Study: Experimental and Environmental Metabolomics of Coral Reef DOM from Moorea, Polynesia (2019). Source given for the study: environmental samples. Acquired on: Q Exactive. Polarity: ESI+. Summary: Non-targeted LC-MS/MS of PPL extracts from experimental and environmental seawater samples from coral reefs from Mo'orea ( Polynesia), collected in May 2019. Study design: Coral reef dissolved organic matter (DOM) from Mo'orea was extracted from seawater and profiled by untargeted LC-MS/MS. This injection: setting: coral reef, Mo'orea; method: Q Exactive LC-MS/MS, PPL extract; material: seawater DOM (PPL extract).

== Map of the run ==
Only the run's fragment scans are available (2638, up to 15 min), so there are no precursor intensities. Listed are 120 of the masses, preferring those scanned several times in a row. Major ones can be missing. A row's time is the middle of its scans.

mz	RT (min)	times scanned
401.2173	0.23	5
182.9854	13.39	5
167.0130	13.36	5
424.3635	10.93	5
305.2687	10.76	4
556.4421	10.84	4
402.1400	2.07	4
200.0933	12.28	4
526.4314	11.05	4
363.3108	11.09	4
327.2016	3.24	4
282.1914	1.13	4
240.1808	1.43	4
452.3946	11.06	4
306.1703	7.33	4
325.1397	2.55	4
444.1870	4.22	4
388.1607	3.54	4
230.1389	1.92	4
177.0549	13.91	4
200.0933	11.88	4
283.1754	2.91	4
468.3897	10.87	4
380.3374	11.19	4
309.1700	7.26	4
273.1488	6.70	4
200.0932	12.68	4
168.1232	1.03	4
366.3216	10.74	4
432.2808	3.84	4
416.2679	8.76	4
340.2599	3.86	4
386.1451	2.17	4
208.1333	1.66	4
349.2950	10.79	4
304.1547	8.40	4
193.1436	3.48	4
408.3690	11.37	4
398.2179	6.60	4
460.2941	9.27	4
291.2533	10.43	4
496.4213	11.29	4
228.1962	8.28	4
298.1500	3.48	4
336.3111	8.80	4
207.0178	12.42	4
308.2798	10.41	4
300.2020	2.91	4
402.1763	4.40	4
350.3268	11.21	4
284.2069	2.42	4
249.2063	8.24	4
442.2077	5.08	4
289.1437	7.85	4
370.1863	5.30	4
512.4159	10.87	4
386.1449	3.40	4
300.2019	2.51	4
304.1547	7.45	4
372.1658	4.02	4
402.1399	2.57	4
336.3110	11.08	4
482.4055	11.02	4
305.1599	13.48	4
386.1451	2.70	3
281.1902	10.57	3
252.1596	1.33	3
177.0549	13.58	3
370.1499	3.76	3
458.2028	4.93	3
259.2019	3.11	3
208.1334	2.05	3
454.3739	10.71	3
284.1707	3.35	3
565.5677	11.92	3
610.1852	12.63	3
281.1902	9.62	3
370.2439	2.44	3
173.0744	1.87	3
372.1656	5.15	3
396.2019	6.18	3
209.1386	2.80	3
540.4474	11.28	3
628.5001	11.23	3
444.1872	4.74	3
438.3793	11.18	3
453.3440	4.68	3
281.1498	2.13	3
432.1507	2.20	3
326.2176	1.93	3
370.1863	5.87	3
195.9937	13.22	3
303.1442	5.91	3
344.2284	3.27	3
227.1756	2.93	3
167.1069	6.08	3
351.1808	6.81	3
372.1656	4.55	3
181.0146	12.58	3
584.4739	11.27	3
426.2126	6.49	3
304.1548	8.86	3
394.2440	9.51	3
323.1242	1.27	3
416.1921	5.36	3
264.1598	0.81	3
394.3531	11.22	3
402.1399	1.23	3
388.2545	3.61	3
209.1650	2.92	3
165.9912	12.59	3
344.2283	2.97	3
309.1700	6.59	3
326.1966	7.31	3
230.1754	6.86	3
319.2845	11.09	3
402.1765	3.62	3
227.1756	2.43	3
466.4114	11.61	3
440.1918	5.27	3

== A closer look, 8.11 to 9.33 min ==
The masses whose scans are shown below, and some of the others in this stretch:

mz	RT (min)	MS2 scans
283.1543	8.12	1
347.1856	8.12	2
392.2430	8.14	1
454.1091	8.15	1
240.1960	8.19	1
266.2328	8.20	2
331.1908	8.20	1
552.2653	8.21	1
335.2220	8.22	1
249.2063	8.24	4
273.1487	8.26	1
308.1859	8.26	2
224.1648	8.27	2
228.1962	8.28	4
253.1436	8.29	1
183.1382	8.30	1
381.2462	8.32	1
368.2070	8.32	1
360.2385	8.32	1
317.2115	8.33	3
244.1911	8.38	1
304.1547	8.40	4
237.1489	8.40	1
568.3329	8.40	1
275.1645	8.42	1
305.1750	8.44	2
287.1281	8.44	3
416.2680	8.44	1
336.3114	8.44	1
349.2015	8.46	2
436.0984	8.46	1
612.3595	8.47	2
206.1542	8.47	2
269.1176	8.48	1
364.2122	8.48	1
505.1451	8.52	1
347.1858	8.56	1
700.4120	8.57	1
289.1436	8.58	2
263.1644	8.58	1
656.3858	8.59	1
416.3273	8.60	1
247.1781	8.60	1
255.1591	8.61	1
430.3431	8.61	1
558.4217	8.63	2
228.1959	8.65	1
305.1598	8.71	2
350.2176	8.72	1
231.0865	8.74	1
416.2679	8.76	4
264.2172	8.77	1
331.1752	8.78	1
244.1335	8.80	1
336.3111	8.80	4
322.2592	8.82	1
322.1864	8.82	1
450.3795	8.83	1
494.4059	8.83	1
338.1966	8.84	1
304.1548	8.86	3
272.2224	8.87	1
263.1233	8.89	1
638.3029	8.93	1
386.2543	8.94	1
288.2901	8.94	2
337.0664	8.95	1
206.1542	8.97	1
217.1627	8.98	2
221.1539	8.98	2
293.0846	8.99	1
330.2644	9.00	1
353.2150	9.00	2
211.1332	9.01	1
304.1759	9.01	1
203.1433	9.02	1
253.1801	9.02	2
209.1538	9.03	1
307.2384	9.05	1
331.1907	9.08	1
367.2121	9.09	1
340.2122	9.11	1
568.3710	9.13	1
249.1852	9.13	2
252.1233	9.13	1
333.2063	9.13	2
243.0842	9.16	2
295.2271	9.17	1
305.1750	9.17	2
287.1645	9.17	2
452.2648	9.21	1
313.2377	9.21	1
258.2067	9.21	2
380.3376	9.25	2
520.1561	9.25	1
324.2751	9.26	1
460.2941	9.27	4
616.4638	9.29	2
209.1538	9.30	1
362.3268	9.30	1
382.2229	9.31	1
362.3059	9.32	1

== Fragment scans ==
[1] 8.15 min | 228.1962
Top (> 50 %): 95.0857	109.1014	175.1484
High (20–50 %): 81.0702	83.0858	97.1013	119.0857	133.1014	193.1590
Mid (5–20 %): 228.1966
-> Composition C13H26NO2+; not identified further. Confidence 1.00. Likely class: Fatty Acyls.
Annotated peaks: 228.1966 precursor; 193.1590 C13H21O+ loss of H2O + NH3; 175.1484 C13H19+ loss of 2 H2O + NH3; 133.1014 C10H13+; 119.0857 C9H11+; 109.1014 C8H13+; 97.1013 C7H13+; 95.0857 C7H11+; 83.0858 C6H11+; 81.0702 C6H9+

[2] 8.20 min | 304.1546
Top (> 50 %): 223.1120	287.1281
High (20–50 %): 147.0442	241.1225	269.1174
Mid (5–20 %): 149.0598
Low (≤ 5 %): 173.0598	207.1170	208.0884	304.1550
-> Composition C17H22NO4+; not identified further. Confidence 1.00.
Annotated peaks: 304.1550 precursor; 287.1281 C17H19O4+ loss of NH3; 269.1174 C17H17O3+ loss of H2O + NH3; 241.1225 C16H17O2+ loss of CH5NO2; 223.1120 C16H15O+; 207.1170 C16H15+; 149.0598 C9H9O2+; 147.0442 C9H7O2+

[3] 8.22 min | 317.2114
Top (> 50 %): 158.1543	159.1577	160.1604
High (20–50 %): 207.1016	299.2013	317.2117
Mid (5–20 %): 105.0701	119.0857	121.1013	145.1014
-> Composition C20H29O3+; not identified further.

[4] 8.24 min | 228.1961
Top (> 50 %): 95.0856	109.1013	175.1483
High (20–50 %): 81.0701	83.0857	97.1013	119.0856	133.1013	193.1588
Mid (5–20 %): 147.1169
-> Composition C13H26NO2+; not identified further. Confidence 1.00. Likely class: Fatty Acyls.
Annotated peaks: 193.1588 C13H21O+ loss of H2O + NH3; 175.1483 C13H19+ loss of 2 H2O + NH3; 147.1169 C11H15+; 133.1013 C10H13+; 119.0856 C9H11+; 109.1013 C8H13+; 97.1013 C7H13+; 95.0856 C7H11+; 83.0857 C6H11+; 81.0701 C6H9+

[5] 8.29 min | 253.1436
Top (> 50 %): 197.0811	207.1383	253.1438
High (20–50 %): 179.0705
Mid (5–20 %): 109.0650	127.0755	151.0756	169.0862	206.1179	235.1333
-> Likely formula C14H20O4 ([M+H]+, ion C14H21O4+). Confidence 0.91.
Annotated peaks: 253.1438 precursor; 235.1333 C14H19O3+ loss of H2O; 207.1383 C13H19O2+ loss of CH2O2; 197.0811 C10H13O4+ loss of C4H8; 179.0705 C10H11O3+ loss of C4H10O; 169.0862 C9H13O3+ loss of C5H8O; 151.0756 C9H11O2+; 127.0755 C7H11O2+; 109.0650 C7H9O+

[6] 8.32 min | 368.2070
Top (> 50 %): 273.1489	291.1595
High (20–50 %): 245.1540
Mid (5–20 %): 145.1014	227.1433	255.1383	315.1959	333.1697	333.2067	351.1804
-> Likely formula C19H26O6 ([M+NH4]+, ion C19H30NO6+). Confidence 0.98.
Annotated peaks: 351.1804 C19H27O6+ loss of NH3; 333.1697 C19H25O5+ loss of H2O + NH3; 291.1595 C17H23O4+ loss of C2H7NO2; 273.1489 C17H21O3+; 255.1383 C17H19O2+; 245.1540 C16H21O2+; 227.1433 C16H19O+; 145.1014 C11H13+

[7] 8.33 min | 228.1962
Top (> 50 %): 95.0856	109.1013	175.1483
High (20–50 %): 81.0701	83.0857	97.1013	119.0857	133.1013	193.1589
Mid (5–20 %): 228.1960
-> Composition C13H26NO2+; not identified further. Confidence 1.00. Likely class: Fatty Acyls.
Annotated peaks: 228.1960 precursor; 193.1589 C13H21O+ loss of H2O + NH3; 175.1483 C13H19+ loss of 2 H2O + NH3; 133.1013 C10H13+; 119.0857 C9H11+; 109.1013 C8H13+; 97.1013 C7H13+; 95.0856 C7H11+; 83.0857 C6H11+; 81.0701 C6H9+

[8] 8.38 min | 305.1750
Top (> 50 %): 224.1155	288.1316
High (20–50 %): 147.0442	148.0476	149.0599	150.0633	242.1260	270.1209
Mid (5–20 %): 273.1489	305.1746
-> Composition C18H25O4+; not identified further. This scan alone may not settle the call. Much of the strong signal is not assigned to this ion.

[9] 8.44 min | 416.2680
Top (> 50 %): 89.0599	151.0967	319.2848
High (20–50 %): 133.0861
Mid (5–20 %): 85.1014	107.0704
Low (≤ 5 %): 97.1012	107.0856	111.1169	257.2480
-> Tentatively 2-[2-(2-dodecoxyethoxy)ethoxy]ethyl hydrogen sulfate, CCCCCCCCCCCCOCCOCCOCCOS(=O)(=O)O or a related isomer (C18H38O7S, [M+NH4]+). Confidence 0.52. Likely class: Organic sulfuric acids and derivatives.
Annotated peaks: 319.2848 C18H39O4+ loss of H3NO3S; 257.2480 C16H33O2+; 151.0967 C6H15O4+; 133.0861 C6H13O3+; 107.0704 C4H11O3+; 89.0599 C4H9O2+; 85.1014 C6H13+
Ranked candidates for C18H38O7S [M+NH4]+: 2-[2-(2-dodecoxyethoxy)ethoxy]ethyl hydrogen sulfate, CCCCCCCCCCCCOCCOCCOCCOS(=O)(=O)O (48%); other (52%)

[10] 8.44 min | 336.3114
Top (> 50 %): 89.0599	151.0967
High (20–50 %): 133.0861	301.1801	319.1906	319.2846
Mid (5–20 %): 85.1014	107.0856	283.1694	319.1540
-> [M+NH4]+ of C18H38O4; probably Triethylene Glycol Monododecyl Ether, CCCCCCCCCCCCOCCOCCOCCO or a near isomer. Confidence 0.81. Likely class: Organooxygen compounds.
Annotated peaks: 319.2846 C18H39O4+ loss of NH3; 151.0967 C6H15O4+; 107.0856 C8H11+; 85.1014 C6H13+
Ranked candidates for C18H38O4 [M+NH4]+: Triethylene Glycol Monododecyl Ether, CCCCCCCCCCCCOCCOCCOCCO (19%); other (81%)

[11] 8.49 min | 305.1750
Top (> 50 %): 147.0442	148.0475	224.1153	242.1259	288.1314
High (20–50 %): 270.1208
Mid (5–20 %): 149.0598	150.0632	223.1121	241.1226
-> Composition C18H25O4+; not identified further. This scan alone may not settle the call. Much of the strong signal is not assigned to this ion.

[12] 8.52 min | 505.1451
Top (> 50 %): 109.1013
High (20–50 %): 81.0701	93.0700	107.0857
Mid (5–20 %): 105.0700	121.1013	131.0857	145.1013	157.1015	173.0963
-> Low-mass fragments fit 157.1015 C12H13+, 145.1013 C11H13+, 131.0857 C10H11+, 121.1013 C9H13+, 109.1013 C8H13+, 107.0857 C8H11+, 105.0700 C8H9+, 93.0700 C7H9+, 81.0701 C6H9+. Candidate ion formulas, none certain: C23H25N2O11+ 0.13. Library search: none.

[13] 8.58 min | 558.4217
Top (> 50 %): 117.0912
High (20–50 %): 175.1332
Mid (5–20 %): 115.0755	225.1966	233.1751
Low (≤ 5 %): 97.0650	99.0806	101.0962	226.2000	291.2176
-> [M+NH4]+ of C27H56O10; best candidate, uncertain: PPG (9), CC(O)COC(C)COC(C)COC(C)COC(C)COC(C)COC(C)COC(C)COC(C)CO. Confidence 0.67. Likely class: Organooxygen compounds.
Annotated peaks: 233.1751 C12H25O4+; 175.1332 C9H19O3+; 117.0912 C6H13O2+; 115.0755 C6H11O2+; 101.0962 C6H13O+; 99.0806 C6H11O+
Ranked candidates for C27H56O10 [M+NH4]+: PPG (9), CC(O)COC(C)COC(C)COC(C)COC(C)COC(C)COC(C)COC(C)COC(C)CO (67%); other (33%)

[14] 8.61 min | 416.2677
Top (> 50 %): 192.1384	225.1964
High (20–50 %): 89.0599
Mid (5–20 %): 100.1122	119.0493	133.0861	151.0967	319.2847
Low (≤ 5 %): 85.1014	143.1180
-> Composition C18H42NO7S+; not identified further. Confidence 0.96. Likely class: Organic sulfuric acids and derivatives. This scan alone may not settle the call.
Annotated peaks: 319.2847 C18H39O4+ loss of H3NO3S; 192.1384 C12H18NO+; 151.0967 C6H15O4+; 133.0861 C6H13O3+; 119.0493 C8H7O+; 89.0599 C4H9O2+

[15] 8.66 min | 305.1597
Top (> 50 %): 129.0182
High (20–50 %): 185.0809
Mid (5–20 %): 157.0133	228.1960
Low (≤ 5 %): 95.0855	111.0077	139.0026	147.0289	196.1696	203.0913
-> Tentatively 1,3-Dibutyl citrate, CCCCOC(=O)CC(O)(CC(=O)OCCCC)C(=O)O or a related isomer (C14H24O7, [M+H]+). Confidence 0.50. Likely class: Carboxylic acids and derivatives.
Annotated peaks: 185.0809 C9H13O4+; 157.0133 C6H5O5+; 129.0182 C5H5O4+; 111.0077 C5H3O3+

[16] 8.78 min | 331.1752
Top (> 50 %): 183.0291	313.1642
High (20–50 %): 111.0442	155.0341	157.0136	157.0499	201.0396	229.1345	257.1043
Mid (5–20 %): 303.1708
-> Likely formula C16H26O7 ([M+H]+, ion C16H27O7+). Confidence 0.80.
Annotated peaks: 313.1642 C16H25O6+ loss of H2O; 201.0396 C8H9O6+; 157.0499 C7H9O4+; 157.0136 C6H5O5+; 155.0341 C7H7O4+; 111.0442 C6H7O2+

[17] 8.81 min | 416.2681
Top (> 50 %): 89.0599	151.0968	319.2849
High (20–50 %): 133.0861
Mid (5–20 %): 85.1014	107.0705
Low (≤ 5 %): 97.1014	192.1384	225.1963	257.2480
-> Tentatively 2-[2-(2-dodecoxyethoxy)ethoxy]ethyl hydrogen sulfate, CCCCCCCCCCCCOCCOCCOCCOS(=O)(=O)O or a related isomer (C18H38O7S, [M+NH4]+). Confidence 0.52. Likely class: Organic sulfuric acids and derivatives.
Annotated peaks: 319.2849 C18H39O4+ loss of H3NO3S; 257.2480 C16H33O2+; 151.0968 C6H15O4+; 133.0861 C6H13O3+; 107.0705 C4H11O3+; 89.0599 C4H9O2+; 85.1014 C6H13+
Ranked candidates for C18H38O7S [M+NH4]+: 2-[2-(2-dodecoxyethoxy)ethoxy]ethyl hydrogen sulfate, CCCCCCCCCCCCOCCOCCOCCOS(=O)(=O)O (48%); other (52%)

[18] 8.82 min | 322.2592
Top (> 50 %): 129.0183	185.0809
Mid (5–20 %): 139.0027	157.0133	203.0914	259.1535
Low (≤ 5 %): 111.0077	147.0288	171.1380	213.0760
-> Best ion formula, uncertain: C16H36NO5+. This scan alone may not settle the call.

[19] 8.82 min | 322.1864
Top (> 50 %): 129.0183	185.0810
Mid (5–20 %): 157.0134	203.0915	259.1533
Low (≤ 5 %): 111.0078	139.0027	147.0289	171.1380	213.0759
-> Tentatively 1,3-Dibutyl citrate, CCCCOC(=O)CC(O)(CC(=O)OCCCC)C(=O)O or a related isomer (C14H24O7, [M+NH4]+). Confidence 0.51. Likely class: Carboxylic acids and derivatives.
Annotated peaks: 203.0915 C9H15O5+; 157.0134 C6H5O5+; 129.0183 C5H5O4+; 111.0078 C5H3O3+
Ranked candidates for C14H24O7 [M+NH4]+: 1,3-Dibutyl citrate, CCCCOC(=O)CC(O)(CC(=O)OCCCC)C(=O)O (28%); 5-butoxy-3-butoxycarbonyl-3-hydroxy-5-oxopentanoic acid, CCCCOC(=O)CC(O)(CC(=O)O)C(=O)OCCCC (9%); other (63%)

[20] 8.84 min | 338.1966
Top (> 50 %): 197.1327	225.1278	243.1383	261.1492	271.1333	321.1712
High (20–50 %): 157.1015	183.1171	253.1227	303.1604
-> Likely formula C18H24O5 ([M+NH4]+, ion C18H28NO5+). Confidence 0.98.
Annotated peaks: 303.1604 C18H23O4+ loss of H2O + NH3; 271.1333 C17H19O3+; 261.1492 C16H21O3+ loss of C2H7NO2; 253.1227 C17H17O2+; 243.1383 C16H19O2+; 225.1278 C16H17O+; 197.1327 C15H17+; 183.1171 C14H15+; 157.1015 C12H13+

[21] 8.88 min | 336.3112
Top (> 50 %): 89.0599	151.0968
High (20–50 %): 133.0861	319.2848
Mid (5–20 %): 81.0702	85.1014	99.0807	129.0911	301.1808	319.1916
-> [M+NH4]+ of C18H38O4; probably Triethylene Glycol Monododecyl Ether, CCCCCCCCCCCCOCCOCCOCCO or a near isomer. Confidence 0.70. Likely class: Organooxygen compounds.
Annotated peaks: 319.2848 C18H39O4+ loss of NH3; 151.0968 C6H15O4+; 129.0911 C7H13O2+; 99.0807 C6H11O+; 85.1014 C6H13+; 81.0702 C6H9+
Ranked candidates for C18H38O4 [M+NH4]+: Triethylene Glycol Monododecyl Ether, CCCCCCCCCCCCOCCOCCOCCO (43%); other (57%)

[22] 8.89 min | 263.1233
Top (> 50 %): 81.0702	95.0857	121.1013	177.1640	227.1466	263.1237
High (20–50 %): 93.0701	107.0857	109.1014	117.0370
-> Best ion formula, uncertain: C13H24ClOS+. Confidence 0.53.
Annotated peaks: 263.1237 precursor; 227.1466 C13H23OS+ loss of HCl; 177.1640 C13H21+; 121.1013 C9H13+; 117.0370 C5H9OS+; 109.1014 C8H13+; 107.0857 C8H11+; 95.0857 C7H11+; 93.0701 C7H9+; 81.0702 C6H9+

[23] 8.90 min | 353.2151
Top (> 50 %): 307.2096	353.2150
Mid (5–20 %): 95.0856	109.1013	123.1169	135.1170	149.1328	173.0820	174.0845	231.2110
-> Likely formula C20H32O3S ([M+H]+, ion C20H33O3S+). Confidence 0.86.
Annotated peaks: 353.2150 precursor; 307.2096 C19H31OS+ loss of CH2O2; 231.2110 C17H27+; 149.1328 C11H17+; 135.1170 C10H15+; 123.1169 C9H15+; 109.1013 C8H13+; 95.0856 C7H11+

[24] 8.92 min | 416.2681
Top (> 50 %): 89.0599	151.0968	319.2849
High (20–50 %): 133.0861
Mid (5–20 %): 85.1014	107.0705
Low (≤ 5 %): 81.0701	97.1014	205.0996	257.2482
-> Tentatively 2-[2-(2-dodecoxyethoxy)ethoxy]ethyl hydrogen sulfate, CCCCCCCCCCCCOCCOCCOCCOS(=O)(=O)O or a related isomer (C18H38O7S, [M+NH4]+). Confidence 0.52. Likely class: Organic sulfuric acids and derivatives.
Annotated peaks: 319.2849 C18H39O4+ loss of H3NO3S; 151.0968 C6H15O4+; 133.0861 C6H13O3+; 107.0705 C4H11O3+; 89.0599 C4H9O2+; 85.1014 C6H13+
Ranked candidates for C18H38O7S [M+NH4]+: 2-[2-(2-dodecoxyethoxy)ethoxy]ethyl hydrogen sulfate, CCCCCCCCCCCCOCCOCCOCCOS(=O)(=O)O (48%); other (52%)

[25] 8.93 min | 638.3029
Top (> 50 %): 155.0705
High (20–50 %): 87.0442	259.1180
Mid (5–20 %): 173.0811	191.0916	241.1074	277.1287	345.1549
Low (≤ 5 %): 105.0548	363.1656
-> Likely CC(O)CC(=O)OC(C)CC(=O)OC(C)CC(=O)OC(C)CC(=O)OC(C)CC(=O)OC(C)CC(=O)OC(C)CC(=O)O (C28H44O15, [M+NH4]+). Confidence 0.75. Likely class: Carboxylic acids and derivatives.
Annotated peaks: 363.1656 C16H27O9+; 345.1549 C16H25O8+; 277.1287 C12H21O7+; 259.1180 C12H19O6+; 241.1074 C12H17O5+; 191.0916 C8H15O5+; 173.0811 C8H13O4+; 155.0705 C8H11O3+; 105.0548 C4H9O3+; 87.0442 C4H7O2+
Ranked candidates for C28H44O15 [M+NH4]+: CC(O)CC(=O)OC(C)CC(=O)OC(C)CC(=O)OC(C)CC(=O)OC(C)CC(=O)OC(C)CC(=O)OC(C)CC(=O)O (75%); other (25%)

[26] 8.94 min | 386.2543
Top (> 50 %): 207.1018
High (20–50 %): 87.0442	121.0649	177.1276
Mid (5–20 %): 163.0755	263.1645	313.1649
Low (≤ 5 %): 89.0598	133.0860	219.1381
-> Likely Cc1cc(CCC(=O)OCCOCCOCCO)cc(C(C)(C)C)c1O (C20H32O6, [M+NH4]+). Confidence 0.80. Likely class: Benzene and substituted derivatives.
Annotated peaks: 313.1649 C16H25O6+ from *c1cc(CCC(=O)OCCOCCOCCO)cc(C)c1O; 207.1018 C12H15O3+; 177.1276 C12H17O+ from *Cc1cc(C)c(O)c(C(C)(C)C)c1; 163.0755 C10H11O2+; 121.0649 C8H9O+; 87.0442 C4H7O2+
Ranked candidates for C20H32O6 [M+NH4]+: Cc1cc(CCC(=O)OCCOCCOCCO)cc(C(C)(C)C)c1O (80%); other (20%)

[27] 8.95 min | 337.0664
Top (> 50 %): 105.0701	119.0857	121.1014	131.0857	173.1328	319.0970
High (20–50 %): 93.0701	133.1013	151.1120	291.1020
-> Low-mass fragments fit 133.1013 C10H13+, 131.0857 C10H11+, 121.1014 C9H13+, 119.0857 C9H11+, 105.0701 C8H9+, 93.0701 C7H9+. Formula: undetermined. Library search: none.

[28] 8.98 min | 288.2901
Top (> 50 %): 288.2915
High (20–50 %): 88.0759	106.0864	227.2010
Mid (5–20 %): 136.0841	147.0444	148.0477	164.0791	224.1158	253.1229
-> Composition C17H38NO2+; not identified further.

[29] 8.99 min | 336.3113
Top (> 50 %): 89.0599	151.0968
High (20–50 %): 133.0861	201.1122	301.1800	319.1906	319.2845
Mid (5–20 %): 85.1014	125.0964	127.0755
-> [M+NH4]+ of C18H38O4; probably Triethylene Glycol Monododecyl Ether, CCCCCCCCCCCCOCCOCCOCCO or a near isomer. Confidence 0.74. Likely class: Organooxygen compounds.
Annotated peaks: 319.2845 C18H39O4+ loss of NH3; 151.0968 C6H15O4+; 127.0755 C7H11O2+; 125.0964 C8H13O+; 85.1014 C6H13+
Ranked candidates for C18H38O4 [M+NH4]+: Triethylene Glycol Monododecyl Ether, CCCCCCCCCCCCOCCOCCOCCO (43%); other (57%)

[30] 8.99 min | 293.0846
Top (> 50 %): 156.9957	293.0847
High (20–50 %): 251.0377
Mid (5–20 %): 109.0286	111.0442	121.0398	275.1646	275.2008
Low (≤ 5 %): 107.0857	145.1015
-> [M+H]+ of C15H16O4S; best candidate, uncertain: 4-((4-Isopropoxyphenyl)sulfonyl)phenol, CC(C)Oc1ccc(S(=O)(=O)c2ccc(O)cc2)cc1. Confidence 0.52. Likely class: Benzene and substituted derivatives.
Annotated peaks: 293.0847 precursor; 251.0377 C12H11O4S+ loss of C3H6; 156.9957 C6H5O3S+; 145.1015 C11H13+; 111.0442 C6H7O2+; 109.0286 C6H5O2+; 107.0857 C8H11+
Ranked candidates for C15H16O4S [M+H]+: 4-((4-Isopropoxyphenyl)sulfonyl)phenol, CC(C)Oc1ccc(S(=O)(=O)c2ccc(O)cc2)cc1 (52%); other (48%)

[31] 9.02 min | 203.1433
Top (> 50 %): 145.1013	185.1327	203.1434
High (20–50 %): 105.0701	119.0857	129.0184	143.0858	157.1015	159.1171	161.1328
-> Composition C14H19O+; not identified further. Confidence 1.00.
Annotated peaks: 203.1434 precursor; 185.1327 C14H17+ loss of H2O; 161.1328 C12H17+ loss of C2H2O; 159.1171 C12H15+ loss of C2H4O; 157.1015 C12H13+ loss of C2H6O; 145.1013 C11H13+ loss of C3H6O; 143.0858 C11H11+ loss of C3H8O; 119.0857 C9H11+ loss of C5H8O; 105.0701 C8H9+ loss of C6H10O

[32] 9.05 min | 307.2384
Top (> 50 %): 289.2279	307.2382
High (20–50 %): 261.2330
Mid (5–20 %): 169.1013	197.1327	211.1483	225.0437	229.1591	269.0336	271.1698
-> Composition C18H31N2O2+; not identified further. Confidence 1.00.
Annotated peaks: 307.2382 precursor; 289.2279 C18H29N2O+ loss of H2O; 261.2330 C17H29N2+ loss of CH2O2; 229.1591 C16H21O+; 211.1483 C16H19+; 197.1327 C15H17+

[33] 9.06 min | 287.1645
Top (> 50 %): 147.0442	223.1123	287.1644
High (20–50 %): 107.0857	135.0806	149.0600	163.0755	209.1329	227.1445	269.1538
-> Composition C18H23O3+; not identified further. Confidence 0.99.
Annotated peaks: 287.1644 precursor; 269.1538 C18H21O2+ loss of H2O; 223.1123 C16H15O+; 209.1329 C16H17+ loss of C2H6O3; 163.0755 C10H11O2+; 149.0600 C9H9O2+; 147.0442 C9H7O2+; 135.0806 C9H11O+; 107.0857 C8H11+

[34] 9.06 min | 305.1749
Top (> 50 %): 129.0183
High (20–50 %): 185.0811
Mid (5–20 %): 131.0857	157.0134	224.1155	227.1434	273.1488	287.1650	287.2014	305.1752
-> Best ion formula, uncertain: C18H25O4+. Confidence 0.75.
Annotated peaks: 305.1752 precursor; 287.1650 C18H23O3+ loss of H2O; 273.1488 C17H21O3+ loss of CH4O; 227.1434 C16H19O+ loss of C2H6O3; 185.0811 C9H13O4+; 131.0857 C10H11+; 129.0183 C5H5O4+

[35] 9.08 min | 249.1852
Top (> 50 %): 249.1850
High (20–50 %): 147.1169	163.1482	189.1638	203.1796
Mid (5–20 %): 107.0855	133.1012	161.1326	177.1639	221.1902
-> Composition C16H25O2+; not identified further. Confidence 1.00.
Annotated peaks: 249.1850 precursor; 221.1902 C15H25O+ loss of CO; 203.1796 C15H23+ loss of CH2O2; 189.1638 C14H21+ loss of C2H4O2; 177.1639 C13H21+ loss of C3H4O2; 163.1482 C12H19+ loss of C4H6O2; 161.1326 C12H17+ loss of C4H8O2; 147.1169 C11H15+; 133.1012 C10H13+; 107.0855 C8H11+

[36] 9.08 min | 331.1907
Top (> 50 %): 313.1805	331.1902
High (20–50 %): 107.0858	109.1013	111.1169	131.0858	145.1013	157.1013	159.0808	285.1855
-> Composition C20H27O4+; not identified further. Confidence 1.00.
Annotated peaks: 331.1902 precursor; 313.1805 C20H25O3+ loss of H2O; 285.1855 C19H25O2+ loss of CH2O2; 159.0808 C11H11O+; 157.1013 C12H13+; 145.1013 C11H13+; 131.0858 C10H11+; 111.1169 C8H15+; 109.1013 C8H13+; 107.0858 C8H11+

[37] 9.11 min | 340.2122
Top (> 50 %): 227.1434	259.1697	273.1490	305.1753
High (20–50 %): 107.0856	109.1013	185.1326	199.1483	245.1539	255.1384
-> Composition C18H30NO5+; not identified further. Confidence 1.00.
Annotated peaks: 305.1753 C18H25O4+ loss of H2O + NH3; 273.1490 C17H21O3+; 259.1697 C17H23O2+; 255.1384 C17H19O2+; 245.1539 C16H21O2+; 227.1434 C16H19O+; 199.1483 C15H19+; 185.1326 C14H17+; 109.1013 C8H13+; 107.0856 C8H11+

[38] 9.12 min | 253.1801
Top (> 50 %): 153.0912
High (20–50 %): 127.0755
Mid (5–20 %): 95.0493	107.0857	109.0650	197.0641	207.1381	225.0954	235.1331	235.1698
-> Composition C15H25O3+; not identified further. Confidence 1.00.
Annotated peaks: 235.1698 C15H23O2+ loss of H2O; 207.1381 C13H19O2+ loss of C2H6O; 153.0912 C9H13O2+; 127.0755 C7H11O2+; 109.0650 C7H9O+; 107.0857 C8H11+; 95.0493 C6H7O+

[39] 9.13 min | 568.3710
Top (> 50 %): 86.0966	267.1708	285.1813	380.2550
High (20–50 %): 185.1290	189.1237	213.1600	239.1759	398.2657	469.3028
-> Tentatively CCCCC1CC(=O)NCC(=O)NC(C(C)C)C(=O)NC(CC(C)C)C(=O)NC(C)C(=O)NC(C(C)C)C(=O)O1 or a related isomer (C28H49N5O7, [M+H]+). Confidence 0.51. Likely class: Peptidomimetics.
Annotated peaks: 469.3028 C23H41N4O6+ loss of C5H9NO; 398.2657 C20H36N3O5+; 380.2550 C20H34N3O4+; 285.1813 C14H25N2O4+; 267.1708 C14H23N2O3+; 239.1759 C13H23N2O2+; 213.1600 C11H21N2O2+; 189.1237 C8H17N2O3+; 185.1290 C9H17N2O2+; 86.0966 C5H12N+

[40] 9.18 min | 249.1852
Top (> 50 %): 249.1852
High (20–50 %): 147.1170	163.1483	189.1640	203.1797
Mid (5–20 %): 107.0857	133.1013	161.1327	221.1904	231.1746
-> Composition C16H25O2+; not identified further. Confidence 1.00.
Annotated peaks: 249.1852 precursor; 231.1746 C16H23O+ loss of H2O; 221.1904 C15H25O+ loss of CO; 203.1797 C15H23+ loss of CH2O2; 189.1640 C14H21+ loss of C2H4O2; 163.1483 C12H19+ loss of C4H6O2; 161.1327 C12H17+ loss of C4H8O2; 147.1170 C11H15+; 133.1013 C10H13+; 107.0857 C8H11+

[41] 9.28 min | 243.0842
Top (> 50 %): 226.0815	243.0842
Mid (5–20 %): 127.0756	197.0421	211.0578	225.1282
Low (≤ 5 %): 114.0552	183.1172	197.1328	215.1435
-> Likely formula C15H14OS ([M+H]+, ion C15H15OS+). Confidence 0.88.
Annotated peaks: 243.0842 precursor; 226.0815 C15H14S+•; 211.0578 C14H11S+ loss of CH4O; 197.0421 C13H9S+ loss of C2H6O
Ranked candidates for C15H14OS [M+H]+: 9,9-dimethylthioxanthene 10-oxide, CC1(C)c2ccccc2S(=O)c2ccccc21 (10%); 2,7-dimethyl-9H-thioxanthene 10-oxide, Cc1ccc2c(c1)Cc1cc(C)ccc1S2=O (7%); 2-ethyl-8-methyldibenzothiophene 5-oxide, CCc1ccc2c(c1)-c1cc(C)ccc1S2=O (4%); 1,2-dimethyl-9H-thioxanthene 10-oxide, Cc1ccc2c(c1C)Cc1ccccc1S2=O (4%); other (75%)

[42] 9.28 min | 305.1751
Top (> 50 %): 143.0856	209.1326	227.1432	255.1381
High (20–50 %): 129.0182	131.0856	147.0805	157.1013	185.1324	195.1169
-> Composition C18H25O4+; not identified further. Confidence 1.00.
Annotated peaks: 255.1381 C17H19O2+; 227.1432 C16H19O+ loss of C2H6O3; 209.1326 C16H17+; 195.1169 C15H15+; 185.1324 C14H17+; 157.1013 C12H13+; 147.0805 C10H11O+; 143.0856 C11H11+; 131.0856 C10H11+; 129.0182 C5H5O4+

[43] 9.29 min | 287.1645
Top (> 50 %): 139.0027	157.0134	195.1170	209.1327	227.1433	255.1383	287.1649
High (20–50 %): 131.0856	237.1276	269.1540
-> Composition C18H23O3+; not identified further. Confidence 0.99.
Annotated peaks: 287.1649 precursor; 269.1540 C18H21O2+ loss of H2O; 255.1383 C17H19O2+ loss of CH4O; 237.1276 C17H17O+; 227.1433 C16H19O+ loss of C2H4O2; 209.1327 C16H17+ loss of C2H6O3; 195.1170 C15H15+ loss of C3H8O3; 131.0856 C10H11+

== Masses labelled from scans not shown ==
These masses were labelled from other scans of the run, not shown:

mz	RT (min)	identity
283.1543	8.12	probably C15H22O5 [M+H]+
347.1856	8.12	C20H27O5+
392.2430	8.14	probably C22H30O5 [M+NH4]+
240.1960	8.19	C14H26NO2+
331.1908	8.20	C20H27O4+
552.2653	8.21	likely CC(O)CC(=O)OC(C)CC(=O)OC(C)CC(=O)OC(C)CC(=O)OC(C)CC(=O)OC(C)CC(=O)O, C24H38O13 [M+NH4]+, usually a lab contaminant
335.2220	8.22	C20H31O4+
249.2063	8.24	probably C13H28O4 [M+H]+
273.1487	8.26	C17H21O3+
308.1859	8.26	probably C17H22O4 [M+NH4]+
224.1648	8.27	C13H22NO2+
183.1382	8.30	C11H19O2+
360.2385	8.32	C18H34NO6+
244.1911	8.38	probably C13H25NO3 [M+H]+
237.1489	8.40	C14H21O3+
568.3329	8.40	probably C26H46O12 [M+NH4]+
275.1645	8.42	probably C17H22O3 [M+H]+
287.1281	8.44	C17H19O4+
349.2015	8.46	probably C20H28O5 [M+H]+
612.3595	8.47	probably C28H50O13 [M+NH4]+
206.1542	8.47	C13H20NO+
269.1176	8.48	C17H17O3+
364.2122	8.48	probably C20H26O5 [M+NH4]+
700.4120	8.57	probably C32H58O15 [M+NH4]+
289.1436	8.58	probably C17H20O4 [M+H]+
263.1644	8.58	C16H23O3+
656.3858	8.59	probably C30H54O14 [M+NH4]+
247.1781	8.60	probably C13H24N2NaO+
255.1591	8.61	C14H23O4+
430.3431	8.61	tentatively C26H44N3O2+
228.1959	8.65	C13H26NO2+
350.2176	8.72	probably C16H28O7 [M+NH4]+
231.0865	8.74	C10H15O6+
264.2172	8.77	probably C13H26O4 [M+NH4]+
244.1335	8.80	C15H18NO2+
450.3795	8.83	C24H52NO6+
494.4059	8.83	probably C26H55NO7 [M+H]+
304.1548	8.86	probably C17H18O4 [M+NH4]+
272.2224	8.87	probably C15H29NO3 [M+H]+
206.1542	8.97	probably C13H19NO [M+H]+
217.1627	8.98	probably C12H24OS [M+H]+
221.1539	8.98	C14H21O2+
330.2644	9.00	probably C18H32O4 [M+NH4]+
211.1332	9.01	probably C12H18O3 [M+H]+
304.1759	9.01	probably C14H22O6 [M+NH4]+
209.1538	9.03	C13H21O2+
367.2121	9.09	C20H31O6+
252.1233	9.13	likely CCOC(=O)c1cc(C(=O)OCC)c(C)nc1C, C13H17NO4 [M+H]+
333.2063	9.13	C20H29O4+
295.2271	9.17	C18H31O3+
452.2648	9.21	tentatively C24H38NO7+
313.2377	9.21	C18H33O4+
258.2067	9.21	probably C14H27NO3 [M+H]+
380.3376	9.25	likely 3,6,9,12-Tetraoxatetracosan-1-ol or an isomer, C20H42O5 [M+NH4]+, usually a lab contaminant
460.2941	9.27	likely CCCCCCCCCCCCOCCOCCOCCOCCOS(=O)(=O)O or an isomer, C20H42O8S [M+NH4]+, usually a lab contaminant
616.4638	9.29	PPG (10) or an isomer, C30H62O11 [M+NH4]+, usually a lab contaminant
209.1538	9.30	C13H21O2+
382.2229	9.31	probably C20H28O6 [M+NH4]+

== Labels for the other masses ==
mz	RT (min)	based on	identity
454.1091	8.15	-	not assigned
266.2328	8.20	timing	probably [M+NH4]+ of the molecule that gives 249.2063 (C13H28O4)
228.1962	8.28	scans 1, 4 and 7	C13H26NO2+
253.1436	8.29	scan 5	probably C14H20O4 [M+H]+
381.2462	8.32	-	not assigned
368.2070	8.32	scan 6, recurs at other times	probably C19H26O6 [M+NH4]+ (perhaps background, or a peak's tail)
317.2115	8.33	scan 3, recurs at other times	probably C20H29O3+ (perhaps background, or a peak's tail)
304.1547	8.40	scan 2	C17H22NO4+
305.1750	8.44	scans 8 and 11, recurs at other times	probably C18H25O4+ (the spectrum may be mixed) (perhaps background, or a peak's tail)
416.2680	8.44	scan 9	tentatively 2-[2-(2-dodecoxyethoxy)ethoxy]ethyl hydrogen sulfate or an isomer, C18H38O7S [M+NH4]+, usually a lab contaminant
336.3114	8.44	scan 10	likely Triethylene Glycol Monododecyl Ether or an isomer, C18H38O4 [M+NH4]+, usually a lab contaminant
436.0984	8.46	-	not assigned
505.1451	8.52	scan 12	not assigned
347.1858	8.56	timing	probably [M+H]+ of the molecule that gives 364.2122 (C20H26O5)
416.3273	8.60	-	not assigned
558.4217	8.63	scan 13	tentatively PPG (9), C27H56O10 [M+NH4]+, usually a lab contaminant
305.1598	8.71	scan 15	tentatively 1,3-Dibutyl citrate or an isomer, C14H24O7 [M+H]+, usually a lab contaminant
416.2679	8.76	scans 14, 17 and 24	tentatively 2-[2-(2-dodecoxyethoxy)ethoxy]ethyl hydrogen sulfate or an isomer, C18H38O7S [M+NH4]+, usually a lab contaminant
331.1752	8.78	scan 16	probably C16H26O7 [M+H]+
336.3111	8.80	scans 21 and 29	likely Triethylene Glycol Monododecyl Ether or an isomer, C18H38O4 [M+NH4]+, usually a lab contaminant
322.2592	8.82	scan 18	tentatively C16H36NO5+
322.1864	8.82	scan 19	tentatively 1,3-Dibutyl citrate or an isomer, C14H24O7 [M+NH4]+, usually a lab contaminant
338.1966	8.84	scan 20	probably C18H24O5 [M+NH4]+
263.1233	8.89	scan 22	tentatively C13H24ClOS+
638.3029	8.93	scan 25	likely CC(O)CC(=O)OC(C)CC(=O)OC(C)CC(=O)OC(C)CC(=O)OC(C)CC(=O)OC(C)CC(=O)OC(C)CC(=O)O, C28H44O15 [M+NH4]+, usually a lab contaminant
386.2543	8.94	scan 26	likely Cc1cc(CCC(=O)OCCOCCOCCO)cc(C(C)(C)C)c1O, C20H32O6 [M+NH4]+, usually a lab contaminant
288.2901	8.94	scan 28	probably C17H38NO2+
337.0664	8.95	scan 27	not assigned
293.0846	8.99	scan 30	tentatively 4-((4-Isopropoxyphenyl)sulfonyl)phenol, C15H16O4S [M+H]+, usually a lab contaminant
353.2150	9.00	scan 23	probably C20H32O3S [M+H]+
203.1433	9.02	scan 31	C14H19O+
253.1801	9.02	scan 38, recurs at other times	C15H25O3+ (perhaps background, or a peak's tail)
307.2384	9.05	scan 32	C18H31N2O2+
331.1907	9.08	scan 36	C20H27O4+
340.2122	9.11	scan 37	C18H30NO5+
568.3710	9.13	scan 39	tentatively CCCCC1CC(=O)NCC(=O)NC(C(C)C)C(=O)NC(CC(C)C)C(=O)NC(C)C(=O)NC(C(C)C)C(=O)O1 or an isomer, C28H49N5O7 [M+H]+
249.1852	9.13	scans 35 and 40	C16H25O2+
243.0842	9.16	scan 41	probably C15H14OS [M+H]+
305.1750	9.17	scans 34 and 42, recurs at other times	tentatively C18H25O4+ (perhaps background, or a peak's tail)
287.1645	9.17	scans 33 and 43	C18H23O3+
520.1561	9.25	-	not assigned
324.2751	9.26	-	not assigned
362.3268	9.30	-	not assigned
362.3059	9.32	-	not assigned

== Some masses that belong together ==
- At 8.24 min, 2 masses probably come from one molecule, C13H28O4: 249.2063 [M+H]+ and 266.2328 [M+NH4]+.
- At 8.48 min, 2 masses probably come from one molecule, C20H26O5: 364.2122 [M+NH4]+ and 347.1858 [M+H]+.